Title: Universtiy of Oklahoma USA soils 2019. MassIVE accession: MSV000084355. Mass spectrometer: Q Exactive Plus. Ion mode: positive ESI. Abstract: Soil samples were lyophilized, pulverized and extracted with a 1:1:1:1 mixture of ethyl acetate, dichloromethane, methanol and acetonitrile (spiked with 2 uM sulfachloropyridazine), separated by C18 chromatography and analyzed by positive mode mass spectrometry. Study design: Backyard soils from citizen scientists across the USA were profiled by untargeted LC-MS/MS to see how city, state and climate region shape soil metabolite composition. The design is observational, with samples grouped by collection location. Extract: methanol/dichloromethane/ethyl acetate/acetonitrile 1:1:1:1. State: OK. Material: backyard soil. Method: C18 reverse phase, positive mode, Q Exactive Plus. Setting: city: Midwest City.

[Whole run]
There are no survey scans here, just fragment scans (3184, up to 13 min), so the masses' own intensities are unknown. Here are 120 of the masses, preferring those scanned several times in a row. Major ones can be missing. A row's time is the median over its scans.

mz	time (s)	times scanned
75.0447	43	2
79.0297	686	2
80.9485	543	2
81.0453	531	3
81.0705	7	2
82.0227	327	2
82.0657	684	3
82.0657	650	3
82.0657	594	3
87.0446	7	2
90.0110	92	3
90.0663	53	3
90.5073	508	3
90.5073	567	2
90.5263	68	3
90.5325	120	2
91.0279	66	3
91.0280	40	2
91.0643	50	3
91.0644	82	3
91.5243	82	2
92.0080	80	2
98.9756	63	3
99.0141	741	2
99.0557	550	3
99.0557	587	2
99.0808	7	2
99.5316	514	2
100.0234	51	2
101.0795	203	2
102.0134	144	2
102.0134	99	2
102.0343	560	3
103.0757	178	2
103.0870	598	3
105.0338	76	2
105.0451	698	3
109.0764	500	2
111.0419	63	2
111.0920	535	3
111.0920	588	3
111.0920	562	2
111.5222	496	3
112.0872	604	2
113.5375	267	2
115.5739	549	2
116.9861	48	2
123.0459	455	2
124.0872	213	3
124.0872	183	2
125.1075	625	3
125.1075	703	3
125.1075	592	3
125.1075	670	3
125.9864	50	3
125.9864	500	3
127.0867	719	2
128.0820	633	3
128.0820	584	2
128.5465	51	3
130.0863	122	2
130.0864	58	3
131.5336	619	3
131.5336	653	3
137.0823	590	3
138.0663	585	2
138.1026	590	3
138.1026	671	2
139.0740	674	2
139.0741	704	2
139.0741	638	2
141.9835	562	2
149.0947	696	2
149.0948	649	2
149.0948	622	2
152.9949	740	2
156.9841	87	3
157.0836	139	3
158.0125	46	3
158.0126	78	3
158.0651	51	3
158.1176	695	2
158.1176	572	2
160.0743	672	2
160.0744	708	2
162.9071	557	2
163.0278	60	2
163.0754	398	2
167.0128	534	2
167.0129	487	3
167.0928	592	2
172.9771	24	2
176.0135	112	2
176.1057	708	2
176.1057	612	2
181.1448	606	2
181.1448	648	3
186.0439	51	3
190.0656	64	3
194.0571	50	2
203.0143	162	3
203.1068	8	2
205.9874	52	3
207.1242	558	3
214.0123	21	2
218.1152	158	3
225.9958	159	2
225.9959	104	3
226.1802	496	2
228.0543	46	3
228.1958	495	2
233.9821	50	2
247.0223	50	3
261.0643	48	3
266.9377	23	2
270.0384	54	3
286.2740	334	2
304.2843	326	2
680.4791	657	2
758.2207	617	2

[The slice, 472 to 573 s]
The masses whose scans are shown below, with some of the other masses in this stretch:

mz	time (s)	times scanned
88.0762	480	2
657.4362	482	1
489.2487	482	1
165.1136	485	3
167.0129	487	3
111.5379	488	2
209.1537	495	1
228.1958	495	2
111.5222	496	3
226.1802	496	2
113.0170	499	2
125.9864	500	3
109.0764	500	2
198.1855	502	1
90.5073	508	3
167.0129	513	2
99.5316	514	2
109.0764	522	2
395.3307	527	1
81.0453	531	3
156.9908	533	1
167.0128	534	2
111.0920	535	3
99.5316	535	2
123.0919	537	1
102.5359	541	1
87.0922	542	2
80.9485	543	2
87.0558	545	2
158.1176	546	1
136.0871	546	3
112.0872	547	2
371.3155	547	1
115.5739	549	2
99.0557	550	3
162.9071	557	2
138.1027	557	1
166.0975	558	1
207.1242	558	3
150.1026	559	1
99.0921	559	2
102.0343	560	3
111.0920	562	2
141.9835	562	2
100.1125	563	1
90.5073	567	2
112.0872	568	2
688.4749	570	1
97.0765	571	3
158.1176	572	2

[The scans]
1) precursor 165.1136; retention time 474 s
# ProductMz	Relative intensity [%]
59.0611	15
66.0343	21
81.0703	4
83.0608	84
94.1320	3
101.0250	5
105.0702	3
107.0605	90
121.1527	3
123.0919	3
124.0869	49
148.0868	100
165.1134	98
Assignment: Composition C8H13N4+; not identified further. (p = 1.00).
Peak formulas, by exact mass: 59.0611 C2H7N2+ (loss of C6H6N2); 66.0343 C4H4N+ (loss of C4H9N3); 81.0703 C6H9+ (loss of C2H4N4); 83.0608 C4H7N2+ (loss of C4H6N2); 107.0605 C6H7N2+ (loss of C2H6N2); 124.0869 C6H10N3+ (loss of C2H3N); 148.0868 C8H10N3+ (loss of NH3); 165.1134 C8H13N4+ (precursor)

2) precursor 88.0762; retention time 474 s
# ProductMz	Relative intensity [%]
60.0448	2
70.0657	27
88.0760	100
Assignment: Ion C4H10NO+, likely [M+H]+ of C4H9NO; structure open. (p = 0.98).
Peak formulas, by exact mass: 60.0448 C2H6NO+ (loss of C2H4); 70.0657 C4H8N+ (loss of H2O); 88.0760 C4H10NO+ (precursor)

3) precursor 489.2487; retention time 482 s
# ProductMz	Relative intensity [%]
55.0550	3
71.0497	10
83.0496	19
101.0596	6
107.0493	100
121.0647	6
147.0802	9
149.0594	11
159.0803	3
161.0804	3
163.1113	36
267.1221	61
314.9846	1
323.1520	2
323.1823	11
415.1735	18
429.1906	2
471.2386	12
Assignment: Ion C27H37O8+, likely [M+H]+ of C27H36O8; structure open. (p = 0.96).
Structure candidates for C27H36O8 [M+H]+, most likely first: CC(C)(C)c1cc(CCC(=O)OCC(CO)(CO)COC(=O)CCc2ccc(O)cc2)ccc1O (in silico), p=0.19; something else, p=0.81
Peak formulas, by exact mass: 71.0497 C4H7O+; 83.0496 C5H7O+; 101.0596 C5H9O2+; 107.0493 C7H7O+; 121.0647 C8H9O+; 147.0802 C10H11O+; 149.0594 C9H9O2+; 163.1113 C11H15O+; 267.1221 C14H19O5+; 471.2386 C27H35O7+ (loss of H2O)

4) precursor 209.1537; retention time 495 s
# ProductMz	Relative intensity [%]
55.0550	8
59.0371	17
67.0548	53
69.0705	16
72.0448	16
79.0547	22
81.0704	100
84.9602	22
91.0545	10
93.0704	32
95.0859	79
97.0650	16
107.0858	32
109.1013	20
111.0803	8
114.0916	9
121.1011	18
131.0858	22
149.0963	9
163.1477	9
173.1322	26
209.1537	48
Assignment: Composition C13H21O2+; not identified further. (p = 1.00).
Peak formulas, by exact mass: 55.0550 C4H7+ (loss of C9H14O2); 67.0548 C5H7+ (loss of C8H14O2); 69.0705 C5H9+ (loss of C8H12O2); 79.0547 C6H7+ (loss of C7H14O2); 81.0704 C6H9+ (loss of C7H12O2); 91.0545 C7H7+ (loss of C6H14O2); 93.0704 C7H9+ (loss of C6H12O2); 95.0859 C7H11+ (loss of C6H10O2); 97.0650 C6H9O+ (loss of C7H12O); 107.0858 C8H11+ (loss of C5H10O2); 109.1013 C8H13+ (loss of C5H8O2); 111.0803 C7H11O+ (loss of C6H10O); 121.1011 C9H13+ (loss of C4H8O2); 131.0858 C10H11+; 149.0963 C10H13O+ (loss of C3H8O); 163.1477 C12H19+ (loss of CH2O2); 173.1322 C13H17+ (loss of 2 H2O); 209.1537 C13H21O2+ (precursor)

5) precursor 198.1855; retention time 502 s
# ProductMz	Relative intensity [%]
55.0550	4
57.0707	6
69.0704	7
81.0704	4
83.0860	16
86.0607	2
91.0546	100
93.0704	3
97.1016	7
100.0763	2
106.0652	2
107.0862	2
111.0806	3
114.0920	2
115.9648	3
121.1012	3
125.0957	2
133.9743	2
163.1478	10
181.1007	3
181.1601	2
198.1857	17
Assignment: Composition C12H24NO+; not identified further. (p = 0.99).
Peak formulas, by exact mass: 57.0707 C4H9+ (loss of C8H15NO); 69.0704 C5H9+ (loss of C7H15NO); 83.0860 C6H11+ (loss of C6H13NO); 91.0546 C7H7+; 97.1016 C7H13+ (loss of C5H11NO); 163.1478 C12H19+ (loss of H2O + NH3); 198.1857 C12H24NO+ (precursor)

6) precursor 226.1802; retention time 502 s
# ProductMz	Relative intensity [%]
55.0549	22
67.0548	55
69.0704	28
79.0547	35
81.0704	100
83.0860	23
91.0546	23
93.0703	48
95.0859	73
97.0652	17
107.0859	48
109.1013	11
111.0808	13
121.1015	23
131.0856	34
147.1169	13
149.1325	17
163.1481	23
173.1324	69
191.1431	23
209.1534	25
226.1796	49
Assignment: Composition C13H24NO2+; not identified further. (p = 1.00).
Peak formulas, by exact mass: 55.0549 C4H7+ (loss of C9H17NO2); 67.0548 C5H7+ (loss of C8H17NO2); 69.0704 C5H9+ (loss of C8H15NO2); 79.0547 C6H7+ (loss of C7H17NO2); 81.0704 C6H9+ (loss of C7H15NO2); 83.0860 C6H11+ (loss of C7H13NO2); 91.0546 C7H7+; 93.0703 C7H9+ (loss of C6H15NO2); 95.0859 C7H11+ (loss of C6H13NO2); 97.0652 C6H9O+ (loss of C7H15NO); 107.0859 C8H11+ (loss of C5H13NO2); 109.1013 C8H13+ (loss of C5H11NO2); 111.0808 C7H11O+ (loss of C6H13NO); 121.1015 C9H13+ (loss of C4H11NO2); 131.0856 C10H11+; 147.1169 C11H15+; 149.1325 C11H17+ (loss of C2H7NO2); 163.1481 C12H19+ (loss of CH5NO2); 173.1324 C13H17+ (loss of 2 H2O + NH3); 191.1431 C13H19O+ (loss of H2O + NH3); 209.1534 C13H21O2+ (loss of NH3); 226.1796 C13H24NO2+ (precursor)

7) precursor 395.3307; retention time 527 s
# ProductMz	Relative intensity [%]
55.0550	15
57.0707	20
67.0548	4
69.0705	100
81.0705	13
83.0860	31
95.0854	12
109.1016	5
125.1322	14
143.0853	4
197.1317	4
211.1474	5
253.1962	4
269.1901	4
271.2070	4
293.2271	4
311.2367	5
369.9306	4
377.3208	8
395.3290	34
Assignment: Composition C28H43O+; not identified further. (p = 1.00). Class: Steroids and steroid derivatives.
Peak formulas, by exact mass: 55.0550 C4H7+; 57.0707 C4H9+; 69.0705 C5H9+; 81.0705 C6H9+; 83.0860 C6H11+; 95.0854 C7H11+; 109.1016 C8H13+; 125.1322 C9H17+; 143.0853 C11H11+; 269.1901 C19H25O+ (loss of C9H18); 271.2070 C19H27O+ (loss of C9H16); 311.2367 C22H31O+ (loss of C6H12); 377.3208 C28H41+ (loss of H2O); 395.3290 C28H43O+ (precursor)

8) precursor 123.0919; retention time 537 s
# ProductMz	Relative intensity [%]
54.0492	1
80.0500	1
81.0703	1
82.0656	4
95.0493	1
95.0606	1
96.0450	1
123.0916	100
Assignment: Composition C7H11N2+; not identified further. (p = 0.99).
Peak formulas, by exact mass: 80.0500 C5H6N+ (loss of C2H5N); 81.0703 C6H9+ (loss of CH2N2); 82.0656 C5H8N+ (loss of C2H3N); 95.0606 C5H7N2+ (loss of C2H4); 123.0916 C7H11N2+ (precursor)

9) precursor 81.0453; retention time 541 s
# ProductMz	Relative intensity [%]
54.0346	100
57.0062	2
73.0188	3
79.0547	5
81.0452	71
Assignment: Composition C4H5N2+; not identified further. (p = 1.00).
Structure candidates for C4H4N2 [M+H]+, most likely first: Pyrimidine, c1cncnc1, p=0.14; Pyrazine, c1cnccn1, p=0.11; Pyridazine, c1ccnnc1, p=0.03; something else, p=0.72
Peak formulas, by exact mass: 54.0346 C3H4N+ (loss of HCN); 81.0452 C4H5N2+ (precursor)

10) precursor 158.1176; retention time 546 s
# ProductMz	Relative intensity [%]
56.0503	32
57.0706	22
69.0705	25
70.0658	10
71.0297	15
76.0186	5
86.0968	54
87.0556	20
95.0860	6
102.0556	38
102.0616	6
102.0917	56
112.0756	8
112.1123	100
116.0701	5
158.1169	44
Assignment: Ion C8H16NO2+, likely [M+H]+ of C8H15NO2; structure open. (p = 0.85).
Structure candidates for C8H15NO2 [M+H]+, most likely first: 2-(ethenylamino)-4-methylpentanoic acid, C=CNC(CC(C)C)C(=O)O, p=0.13; 2-methyl-4-(2-methylpropyl)-1,3-oxazolidin-5-one, CC(C)CC1NC(C)OC1=O, p=0.04; something else, p=0.83
Peak formulas, by exact mass: 56.0503 C3H6N+ (loss of C5H10O2); 57.0706 C4H9+ (loss of C4H7NO2); 69.0705 C5H9+ (loss of C3H7NO2); 70.0658 C4H8N+ (loss of C4H8O2); 86.0968 C5H12N+ (loss of C3H4O2); 95.0860 C7H11+ (loss of CH5NO2); 102.0556 C4H8NO2+ (loss of C4H8); 102.0917 C5H12NO+ (loss of C3H4O); 112.0756 C6H10NO+ (loss of C2H6O); 112.1123 C7H14N+ (loss of CH2O2); 116.0701 C5H10NO2+ (loss of C3H6); 158.1169 C8H16NO2+ (precursor)

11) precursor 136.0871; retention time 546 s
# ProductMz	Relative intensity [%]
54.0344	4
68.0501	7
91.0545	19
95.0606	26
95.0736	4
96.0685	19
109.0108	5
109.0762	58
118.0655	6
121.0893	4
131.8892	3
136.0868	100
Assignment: Composition C7H10N3+; not identified further. (p = 1.00).
Peak formulas, by exact mass: 54.0344 C3H4N+ (loss of C4H6N2); 68.0501 C4H6N+ (loss of C3H4N2); 95.0606 C5H7N2+ (loss of C2H3N); 109.0762 C6H9N2+ (loss of HCN); 136.0868 C7H10N3+ (precursor)

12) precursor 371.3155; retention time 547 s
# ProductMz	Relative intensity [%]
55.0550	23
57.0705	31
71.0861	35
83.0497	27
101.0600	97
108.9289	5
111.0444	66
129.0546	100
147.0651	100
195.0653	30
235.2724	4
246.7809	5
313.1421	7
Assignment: Di(2-ethylhexyl) adipate, C22H42O4, [M+H]+, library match (level 2). SMILES CCCCC(CC)COC(=O)CCCCC(=O)OCC(CC)CCCC.
Peak formulas, by exact mass: 55.0550 C4H7+; 57.0705 C4H9+ (piece *CCCC); 71.0861 C5H11+; 83.0497 C5H7O+; 101.0600 C5H9O2+; 111.0444 C6H7O2+; 129.0546 C6H9O3+; 147.0651 C6H11O4+

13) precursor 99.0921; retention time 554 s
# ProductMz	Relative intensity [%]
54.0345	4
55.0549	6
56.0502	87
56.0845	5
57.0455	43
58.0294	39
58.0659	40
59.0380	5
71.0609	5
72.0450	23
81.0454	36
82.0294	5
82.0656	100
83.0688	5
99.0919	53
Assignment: Composition C5H11N2+; not identified further. (p = 0.99).
Peak formulas, by exact mass: 54.0345 C3H4N+ (loss of C2H7N); 55.0549 C4H7+ (loss of CH4N2); 56.0502 C3H6N+ (loss of C2H5N); 57.0455 C2H5N2+ (loss of C3H6); 58.0659 C3H8N+ (loss of C2H3N); 71.0609 C3H7N2+ (loss of C2H4); 82.0656 C5H8N+ (loss of NH3); 99.0919 C5H11N2+ (precursor)

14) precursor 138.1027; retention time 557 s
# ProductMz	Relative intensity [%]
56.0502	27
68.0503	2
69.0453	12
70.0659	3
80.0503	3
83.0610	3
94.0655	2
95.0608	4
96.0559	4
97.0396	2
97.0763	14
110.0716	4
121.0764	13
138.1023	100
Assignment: Composition C7H12N3+; not identified further. (p = 1.00).
Peak formulas, by exact mass: 56.0502 C3H6N+ (loss of C4H6N2); 68.0503 C4H6N+ (loss of C3H6N2); 69.0453 C3H5N2+ (loss of C4H7N); 70.0659 C4H8N+ (loss of C3H4N2); 80.0503 C5H6N+ (loss of C2H6N2); 83.0610 C4H7N2+ (loss of C3H5N); 94.0655 C6H8N+ (loss of CH4N2); 95.0608 C5H7N2+ (loss of C2H5N); 96.0559 C4H6N3+ (loss of C3H6); 97.0763 C5H9N2+ (loss of C2H3N); 110.0716 C5H8N3+ (loss of C2H4); 121.0764 C7H9N2+ (loss of NH3); 138.1023 C7H12N3+ (precursor)

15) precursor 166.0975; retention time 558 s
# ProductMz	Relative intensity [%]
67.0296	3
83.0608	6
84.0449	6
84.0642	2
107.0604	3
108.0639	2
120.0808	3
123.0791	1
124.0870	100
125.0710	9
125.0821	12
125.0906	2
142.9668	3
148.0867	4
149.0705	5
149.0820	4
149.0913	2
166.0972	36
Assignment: Composition C8H12N3O+; not identified further. (p = 0.99).
Peak formulas, by exact mass: 83.0608 C4H7N2+ (loss of C4H5NO); 84.0449 C4H6NO+ (loss of C4H6N2); 124.0870 C6H10N3+ (loss of C2H2O); 125.0710 C6H9N2O+ (loss of C2H3N); 149.0705 C8H9N2O+ (loss of NH3); 166.0972 C8H12N3O+ (precursor)

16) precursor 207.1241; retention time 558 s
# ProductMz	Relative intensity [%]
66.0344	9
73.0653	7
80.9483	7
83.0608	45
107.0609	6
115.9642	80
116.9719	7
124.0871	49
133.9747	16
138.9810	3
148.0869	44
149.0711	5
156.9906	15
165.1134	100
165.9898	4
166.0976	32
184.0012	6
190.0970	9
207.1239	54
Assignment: Composition C10H15N4O+; not identified further. (p = 0.95).
Peak formulas, by exact mass: 66.0344 C4H4N+ (loss of C6H11N3O); 73.0653 C4H9O+ (loss of C6H6N4); 83.0608 C4H7N2+ (loss of C6H8N2O); 107.0609 C6H7N2+ (loss of C4H8N2O); 124.0871 C6H10N3+ (loss of C4H5NO); 148.0869 C8H10N3+ (loss of C2H5NO); 149.0711 C8H9N2O+ (loss of C2H6N2); 165.1134 C8H13N4+ (loss of C2H2O); 166.0976 C8H12N3O+ (loss of C2H3N); 190.0970 C10H12N3O+ (loss of NH3); 207.1239 C10H15N4O+ (precursor)

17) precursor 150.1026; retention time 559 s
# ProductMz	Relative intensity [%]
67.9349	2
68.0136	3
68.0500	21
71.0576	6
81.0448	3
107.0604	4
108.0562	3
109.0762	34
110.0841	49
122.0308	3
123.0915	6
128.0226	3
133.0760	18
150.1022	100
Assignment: Composition C8H12N3+; not identified further. (p = 1.00).
Peak formulas, by exact mass: 68.0500 C4H6N+ (loss of C4H6N2); 81.0448 C4H5N2+ (loss of C4H7N); 107.0604 C6H7N2+ (loss of C2H5N); 108.0562 C5H6N3+ (loss of C3H6); 109.0762 C6H9N2+ (loss of C2H3N); 123.0915 C7H11N2+ (loss of HCN); 133.0760 C8H9N2+ (loss of NH3); 150.1022 C8H12N3+ (precursor)

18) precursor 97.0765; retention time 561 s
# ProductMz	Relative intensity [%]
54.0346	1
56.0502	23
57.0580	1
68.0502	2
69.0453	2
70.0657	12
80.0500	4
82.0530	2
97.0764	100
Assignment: Composition C5H9N2+; not identified further. (p = 1.00).
Peak formulas, by exact mass: 54.0346 C3H4N+ (loss of C2H5N); 56.0502 C3H6N+ (loss of C2H3N); 68.0502 C4H6N+ (loss of CH3N); 69.0453 C3H5N2+ (loss of C2H4); 70.0657 C4H8N+ (loss of HCN); 80.0500 C5H6N+ (loss of NH3); 97.0764 C5H9N2+ (precursor)

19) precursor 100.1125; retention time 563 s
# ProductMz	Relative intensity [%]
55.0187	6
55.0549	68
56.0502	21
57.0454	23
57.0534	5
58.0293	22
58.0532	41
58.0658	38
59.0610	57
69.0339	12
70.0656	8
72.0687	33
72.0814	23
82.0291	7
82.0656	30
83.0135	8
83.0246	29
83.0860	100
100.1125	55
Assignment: Ion C6H14N+, likely [M+H]+ of C6H13N; structure open. (p = 0.94). Class: Organonitrogen compounds.
Peak formulas, by exact mass: 55.0549 C4H7+ (loss of C2H7N); 56.0502 C3H6N+ (loss of C3H8); 58.0658 C3H8N+ (loss of C3H6); 70.0656 C4H8N+ (loss of C2H6); 72.0814 C4H10N+ (loss of C2H4); 83.0860 C6H11+ (loss of NH3); 100.1125 C6H14N+ (precursor)

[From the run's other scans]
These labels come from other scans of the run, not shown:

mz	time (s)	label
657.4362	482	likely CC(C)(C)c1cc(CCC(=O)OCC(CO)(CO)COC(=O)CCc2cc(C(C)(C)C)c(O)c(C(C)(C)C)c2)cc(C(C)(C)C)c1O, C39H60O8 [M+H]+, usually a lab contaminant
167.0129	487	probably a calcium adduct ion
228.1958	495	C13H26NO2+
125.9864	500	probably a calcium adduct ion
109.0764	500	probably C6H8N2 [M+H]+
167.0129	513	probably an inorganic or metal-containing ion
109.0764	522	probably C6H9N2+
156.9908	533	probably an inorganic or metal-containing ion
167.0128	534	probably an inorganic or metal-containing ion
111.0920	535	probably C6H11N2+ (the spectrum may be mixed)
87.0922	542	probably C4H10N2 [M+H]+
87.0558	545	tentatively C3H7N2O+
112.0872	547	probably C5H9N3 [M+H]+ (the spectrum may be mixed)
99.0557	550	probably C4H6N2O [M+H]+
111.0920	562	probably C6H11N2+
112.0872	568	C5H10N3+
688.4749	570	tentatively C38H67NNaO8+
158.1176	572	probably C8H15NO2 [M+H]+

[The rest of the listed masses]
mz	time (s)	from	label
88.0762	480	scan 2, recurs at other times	probably C4H9NO [M+H]+ (perhaps background, or a peak's tail)
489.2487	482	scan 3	probably C27H36O8 [M+H]+
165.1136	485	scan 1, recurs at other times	C8H13N4+ (perhaps background, or a peak's tail)
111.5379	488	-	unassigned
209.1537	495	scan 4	C13H21O2+
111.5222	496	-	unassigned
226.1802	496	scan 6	C13H24NO2+
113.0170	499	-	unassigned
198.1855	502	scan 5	C12H24NO+
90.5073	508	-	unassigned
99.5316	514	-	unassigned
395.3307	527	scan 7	C28H43O+
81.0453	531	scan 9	C4H5N2+
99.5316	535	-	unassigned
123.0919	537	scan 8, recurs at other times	C7H11N2+ (perhaps background, or a peak's tail)
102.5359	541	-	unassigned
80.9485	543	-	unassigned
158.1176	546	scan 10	probably C8H15NO2 [M+H]+
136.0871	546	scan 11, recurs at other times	C7H10N3+ (perhaps background, or a peak's tail)
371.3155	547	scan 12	putatively Di(2-ethylhexyl) adipate, C22H42O4 [M+H]+, usually a lab contaminant
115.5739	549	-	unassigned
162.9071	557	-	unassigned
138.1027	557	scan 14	C7H12N3+
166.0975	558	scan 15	C8H12N3O+
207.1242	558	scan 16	C10H15N4O+
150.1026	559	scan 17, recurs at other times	C8H12N3+ (perhaps background, or a peak's tail)
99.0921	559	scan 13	C5H11N2+
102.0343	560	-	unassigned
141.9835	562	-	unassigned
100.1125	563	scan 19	probably C6H13N [M+H]+
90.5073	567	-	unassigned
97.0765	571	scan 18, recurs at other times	C5H9N2+ (perhaps background, or a peak's tail)